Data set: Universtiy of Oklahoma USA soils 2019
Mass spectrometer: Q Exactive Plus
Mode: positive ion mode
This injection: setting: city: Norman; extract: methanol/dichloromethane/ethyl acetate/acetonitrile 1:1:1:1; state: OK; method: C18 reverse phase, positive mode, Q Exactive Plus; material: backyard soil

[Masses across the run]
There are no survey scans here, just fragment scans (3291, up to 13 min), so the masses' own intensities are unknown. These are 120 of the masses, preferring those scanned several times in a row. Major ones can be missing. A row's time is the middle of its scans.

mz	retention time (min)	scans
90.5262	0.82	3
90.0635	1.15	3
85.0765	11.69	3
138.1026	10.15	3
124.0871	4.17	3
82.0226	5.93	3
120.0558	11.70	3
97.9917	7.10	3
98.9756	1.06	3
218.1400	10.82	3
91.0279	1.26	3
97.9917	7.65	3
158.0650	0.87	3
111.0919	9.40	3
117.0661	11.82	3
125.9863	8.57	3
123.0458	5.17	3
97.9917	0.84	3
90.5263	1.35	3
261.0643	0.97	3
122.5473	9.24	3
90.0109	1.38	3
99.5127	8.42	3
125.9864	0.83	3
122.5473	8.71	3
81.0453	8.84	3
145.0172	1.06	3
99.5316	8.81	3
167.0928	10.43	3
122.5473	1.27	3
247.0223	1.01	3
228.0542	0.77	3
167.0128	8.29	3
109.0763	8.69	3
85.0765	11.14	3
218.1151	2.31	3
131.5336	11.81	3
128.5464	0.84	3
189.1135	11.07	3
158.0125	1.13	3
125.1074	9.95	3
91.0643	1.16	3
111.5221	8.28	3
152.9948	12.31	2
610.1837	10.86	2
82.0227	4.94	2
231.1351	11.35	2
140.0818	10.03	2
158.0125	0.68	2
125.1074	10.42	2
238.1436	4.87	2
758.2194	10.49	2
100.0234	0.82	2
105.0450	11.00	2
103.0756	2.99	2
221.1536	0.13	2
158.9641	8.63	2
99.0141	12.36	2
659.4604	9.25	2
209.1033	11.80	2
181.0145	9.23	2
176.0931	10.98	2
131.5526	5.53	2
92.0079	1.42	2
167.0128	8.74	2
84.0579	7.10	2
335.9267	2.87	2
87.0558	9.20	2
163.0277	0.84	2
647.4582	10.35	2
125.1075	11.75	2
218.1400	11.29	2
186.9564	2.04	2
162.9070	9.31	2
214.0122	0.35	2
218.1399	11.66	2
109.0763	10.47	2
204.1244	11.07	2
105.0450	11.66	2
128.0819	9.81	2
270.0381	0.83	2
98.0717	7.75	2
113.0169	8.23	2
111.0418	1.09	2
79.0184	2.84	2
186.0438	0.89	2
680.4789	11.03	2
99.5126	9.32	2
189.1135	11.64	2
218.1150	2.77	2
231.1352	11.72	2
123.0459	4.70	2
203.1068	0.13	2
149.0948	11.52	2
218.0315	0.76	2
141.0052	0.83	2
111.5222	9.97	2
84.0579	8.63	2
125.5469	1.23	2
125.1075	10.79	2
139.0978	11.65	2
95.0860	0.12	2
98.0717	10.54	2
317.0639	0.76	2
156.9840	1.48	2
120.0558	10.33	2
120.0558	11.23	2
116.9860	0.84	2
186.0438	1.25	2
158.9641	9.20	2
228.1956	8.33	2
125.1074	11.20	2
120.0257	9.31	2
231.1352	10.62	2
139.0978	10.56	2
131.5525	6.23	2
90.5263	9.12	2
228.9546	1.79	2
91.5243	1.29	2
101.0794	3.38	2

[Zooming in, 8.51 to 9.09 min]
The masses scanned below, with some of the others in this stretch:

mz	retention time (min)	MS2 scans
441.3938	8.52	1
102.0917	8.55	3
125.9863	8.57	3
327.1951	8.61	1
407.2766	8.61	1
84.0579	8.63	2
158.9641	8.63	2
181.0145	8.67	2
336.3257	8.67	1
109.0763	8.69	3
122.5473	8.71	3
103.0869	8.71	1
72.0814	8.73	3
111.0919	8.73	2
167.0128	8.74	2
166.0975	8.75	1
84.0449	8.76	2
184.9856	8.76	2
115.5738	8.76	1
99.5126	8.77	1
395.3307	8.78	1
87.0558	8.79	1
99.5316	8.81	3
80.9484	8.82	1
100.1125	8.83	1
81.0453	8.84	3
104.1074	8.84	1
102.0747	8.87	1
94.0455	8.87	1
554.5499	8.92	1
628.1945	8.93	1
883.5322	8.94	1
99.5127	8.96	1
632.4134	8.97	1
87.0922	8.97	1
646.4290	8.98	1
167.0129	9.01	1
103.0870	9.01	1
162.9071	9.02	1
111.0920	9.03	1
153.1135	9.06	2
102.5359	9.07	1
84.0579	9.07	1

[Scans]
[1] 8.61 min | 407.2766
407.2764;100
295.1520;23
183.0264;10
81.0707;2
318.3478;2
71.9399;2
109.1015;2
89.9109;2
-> C22H40NaO5+; most likely C22H40O5 as [M+Na]+. No structure assigned.
Ranked candidates for C22H40O5 [M+Na]+:
- bis(2-ethylhexyl) oxolane-2,5-dicarboxylate, CCCCC(CC)COC(=O)C1CCC(C(=O)OCC(CC)CCCC)O1 (18%)
- other (82%)

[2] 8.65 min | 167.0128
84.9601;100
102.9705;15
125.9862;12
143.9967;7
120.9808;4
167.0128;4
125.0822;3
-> Likely inorganic or metal-containing ion.

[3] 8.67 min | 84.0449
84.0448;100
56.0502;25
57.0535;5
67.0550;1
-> Neutral losses: CO to 56.0502. C4H6NO+; most likely C4H5NO as [M+H]+. No structure assigned.

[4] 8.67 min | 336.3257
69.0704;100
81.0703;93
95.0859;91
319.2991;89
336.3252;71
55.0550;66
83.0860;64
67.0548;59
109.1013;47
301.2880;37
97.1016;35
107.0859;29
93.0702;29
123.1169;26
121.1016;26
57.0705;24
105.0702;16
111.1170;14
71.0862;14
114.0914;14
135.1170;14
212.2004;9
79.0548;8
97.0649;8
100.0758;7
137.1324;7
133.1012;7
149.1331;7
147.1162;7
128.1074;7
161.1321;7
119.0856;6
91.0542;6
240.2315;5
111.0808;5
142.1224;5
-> Neutral losses: NH3 to 319.2991, H2O + NH3 to 301.2880. Tentatively the lipid FA 22:2 amide (C22H41NO, [M+H]+).

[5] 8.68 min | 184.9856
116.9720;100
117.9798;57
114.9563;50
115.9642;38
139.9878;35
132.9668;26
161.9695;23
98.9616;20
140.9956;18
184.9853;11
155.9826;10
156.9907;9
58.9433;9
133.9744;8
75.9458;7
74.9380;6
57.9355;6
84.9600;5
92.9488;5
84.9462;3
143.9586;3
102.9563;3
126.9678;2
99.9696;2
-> Likely inorganic or metal-containing ion.

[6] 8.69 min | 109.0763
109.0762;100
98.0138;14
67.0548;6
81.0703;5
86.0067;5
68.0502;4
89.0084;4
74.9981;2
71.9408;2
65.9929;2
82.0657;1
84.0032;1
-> Neutral losses: HCN to 82.0657. The ion is C6H9N2+.

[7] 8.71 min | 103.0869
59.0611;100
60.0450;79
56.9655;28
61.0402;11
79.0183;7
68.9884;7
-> Neutral losses: C3H6 to 61.0402. C4H11N2O+; most likely C4H10N2O as [M+H]+. No structure assigned.
Ranked candidates for C4H10N2O [M+H]+:
- 2,5-dimethyl-1,3,4-oxadiazolidine, CC1NNC(C)O1 (7%)
- N',N'-dimethylacetohydrazide, CC(=O)NN(C)C (4%)
- other (89%)

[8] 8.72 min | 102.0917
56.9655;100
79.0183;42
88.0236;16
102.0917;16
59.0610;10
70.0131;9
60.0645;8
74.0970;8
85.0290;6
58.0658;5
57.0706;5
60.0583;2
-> Ion formula probably C5H12NO+. May be an in-source fragment. Some main peaks are unassigned, so the spectrum may be mixed.

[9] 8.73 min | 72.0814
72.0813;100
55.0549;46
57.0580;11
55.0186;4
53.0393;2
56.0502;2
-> Neutral losses: NH3 to 55.0549. Ion formula probably C4H10N+.

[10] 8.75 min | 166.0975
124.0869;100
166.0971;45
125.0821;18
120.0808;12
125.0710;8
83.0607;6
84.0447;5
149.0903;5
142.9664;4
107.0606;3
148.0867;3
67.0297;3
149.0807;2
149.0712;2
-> Neutral losses: C2H2O to 124.0869. C8H12N3O+; most likely C8H11N3O as [M+H]+. No structure assigned.
Ranked candidates for C8H11N3O [M+H]+:
- N-(2,5-dimethylpyrimidin-4-yl)acetamide, CC(=O)Nc1nc(C)ncc1C (in silico) (9%)
- CC(=O)Nc1cnc(C)nc1C (in silico) (4%)
- CC(=O)Nc1nc(C)cnc1C (in silico) (4%)
- other (83%)

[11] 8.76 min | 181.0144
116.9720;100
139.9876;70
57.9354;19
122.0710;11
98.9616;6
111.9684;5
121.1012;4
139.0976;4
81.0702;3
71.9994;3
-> Likely inorganic or metal-containing ion.

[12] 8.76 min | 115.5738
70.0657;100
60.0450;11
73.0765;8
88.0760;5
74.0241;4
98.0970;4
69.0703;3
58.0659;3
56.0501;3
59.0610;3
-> Formula: undetermined. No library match.

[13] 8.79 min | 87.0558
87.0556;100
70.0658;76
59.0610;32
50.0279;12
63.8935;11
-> Neutral losses: CO to 59.0610. Ion formula probably C3H7N2O+. This scan alone may not settle the call.

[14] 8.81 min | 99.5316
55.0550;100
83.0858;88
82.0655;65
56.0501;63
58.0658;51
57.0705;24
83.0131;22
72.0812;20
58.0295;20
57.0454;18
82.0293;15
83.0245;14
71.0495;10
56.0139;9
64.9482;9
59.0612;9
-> Formula: undetermined. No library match.

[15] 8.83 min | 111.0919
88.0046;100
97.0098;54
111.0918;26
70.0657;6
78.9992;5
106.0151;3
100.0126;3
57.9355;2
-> The ion is C6H11N2+. This scan alone may not settle the call. Some main peaks are unassigned, so the spectrum may be mixed.

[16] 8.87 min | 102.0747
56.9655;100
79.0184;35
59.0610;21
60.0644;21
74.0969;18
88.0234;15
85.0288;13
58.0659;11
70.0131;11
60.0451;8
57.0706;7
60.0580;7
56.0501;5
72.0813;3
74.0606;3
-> Neutral losses: C2H2O to 60.0644. Formula: undetermined. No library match.

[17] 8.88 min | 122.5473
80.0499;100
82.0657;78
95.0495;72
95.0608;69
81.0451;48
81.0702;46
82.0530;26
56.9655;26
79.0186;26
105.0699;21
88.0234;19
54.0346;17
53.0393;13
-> Formula: undetermined. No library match.

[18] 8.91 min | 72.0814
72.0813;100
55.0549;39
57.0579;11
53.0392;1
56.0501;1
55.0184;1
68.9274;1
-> Neutral losses: NH3 to 55.0549. Ion formula probably C4H10N+.

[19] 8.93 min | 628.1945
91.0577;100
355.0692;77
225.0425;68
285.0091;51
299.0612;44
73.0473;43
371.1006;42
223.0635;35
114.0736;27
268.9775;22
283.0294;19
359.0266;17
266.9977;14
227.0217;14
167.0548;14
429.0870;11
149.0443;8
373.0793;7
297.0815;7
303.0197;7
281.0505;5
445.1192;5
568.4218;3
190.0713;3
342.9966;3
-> Likely siloxane background ion.

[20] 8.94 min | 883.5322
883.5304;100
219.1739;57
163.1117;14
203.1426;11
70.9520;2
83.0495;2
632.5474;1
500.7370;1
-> Ion formula probably C52H76NaO10+. This ion alone may not settle the call.

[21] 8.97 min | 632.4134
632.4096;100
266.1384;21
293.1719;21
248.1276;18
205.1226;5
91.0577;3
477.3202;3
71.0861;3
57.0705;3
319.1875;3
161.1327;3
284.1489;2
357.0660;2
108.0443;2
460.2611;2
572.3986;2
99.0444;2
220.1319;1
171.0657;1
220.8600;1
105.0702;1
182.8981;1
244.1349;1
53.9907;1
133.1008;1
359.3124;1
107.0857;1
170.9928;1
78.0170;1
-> Fragments with one fitting formula: 161.1327 C12H17+, 133.1008 C10H13+, 105.0702 C8H9+, 71.0861 C5H11+, 57.0705 C4H9+. Formula candidates: C34H59NNaO8+ 0.11. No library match.

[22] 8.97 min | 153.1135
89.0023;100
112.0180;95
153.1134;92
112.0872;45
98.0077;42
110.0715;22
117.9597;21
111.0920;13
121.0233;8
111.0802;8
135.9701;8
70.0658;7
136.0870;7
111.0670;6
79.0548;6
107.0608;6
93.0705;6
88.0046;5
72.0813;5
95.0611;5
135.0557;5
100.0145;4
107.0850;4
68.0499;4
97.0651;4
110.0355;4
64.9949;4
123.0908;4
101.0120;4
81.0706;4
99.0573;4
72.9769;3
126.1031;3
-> Ion formula probably C7H13N4+.

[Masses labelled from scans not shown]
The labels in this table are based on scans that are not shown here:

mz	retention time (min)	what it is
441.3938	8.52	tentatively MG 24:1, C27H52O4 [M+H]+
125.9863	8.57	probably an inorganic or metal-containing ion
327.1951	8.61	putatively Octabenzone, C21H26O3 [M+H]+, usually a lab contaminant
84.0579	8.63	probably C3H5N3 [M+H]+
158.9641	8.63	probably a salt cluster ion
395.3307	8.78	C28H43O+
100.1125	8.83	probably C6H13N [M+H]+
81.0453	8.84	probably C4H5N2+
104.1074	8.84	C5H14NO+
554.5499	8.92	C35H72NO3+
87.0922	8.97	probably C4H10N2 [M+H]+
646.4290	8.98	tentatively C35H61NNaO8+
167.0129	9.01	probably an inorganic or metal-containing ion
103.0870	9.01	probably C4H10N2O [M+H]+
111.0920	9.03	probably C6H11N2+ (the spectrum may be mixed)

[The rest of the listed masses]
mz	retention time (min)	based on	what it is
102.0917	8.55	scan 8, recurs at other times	tentatively C5H12NO+ (the spectrum may be mixed) (perhaps background, or a peak's tail)
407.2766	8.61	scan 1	probably C22H40O5 [M+Na]+
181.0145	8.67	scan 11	probably an inorganic or metal-containing ion
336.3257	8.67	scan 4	tentatively FA 22:2 amide, C22H41NO [M+H]+, usually a lab contaminant
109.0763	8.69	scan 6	probably C6H9N2+
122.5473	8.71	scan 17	unlabelled
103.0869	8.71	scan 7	probably C4H10N2O [M+H]+
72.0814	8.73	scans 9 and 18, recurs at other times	tentatively C4H10N+ (perhaps background, or a peak's tail)
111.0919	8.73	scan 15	probably C6H11N2+ (the spectrum may be mixed)
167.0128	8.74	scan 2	probably an inorganic or metal-containing ion
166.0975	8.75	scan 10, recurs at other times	probably C8H11N3O [M+H]+ (perhaps background, or a peak's tail)
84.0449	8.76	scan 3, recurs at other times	probably C4H5NO [M+H]+ (perhaps background, or a peak's tail)
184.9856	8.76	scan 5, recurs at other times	probably an inorganic or metal-containing ion (perhaps background, or a peak's tail)
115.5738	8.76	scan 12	unlabelled
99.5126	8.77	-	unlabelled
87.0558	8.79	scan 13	tentatively C3H7N2O+
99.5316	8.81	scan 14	unlabelled
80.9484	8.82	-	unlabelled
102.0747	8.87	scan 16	unlabelled
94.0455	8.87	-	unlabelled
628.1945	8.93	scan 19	probably a siloxane background ion
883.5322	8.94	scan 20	tentatively C52H76NaO10+
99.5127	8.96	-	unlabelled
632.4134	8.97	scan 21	unlabelled
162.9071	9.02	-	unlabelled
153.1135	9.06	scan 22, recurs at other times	tentatively C7H13N4+ (perhaps background, or a peak's tail)
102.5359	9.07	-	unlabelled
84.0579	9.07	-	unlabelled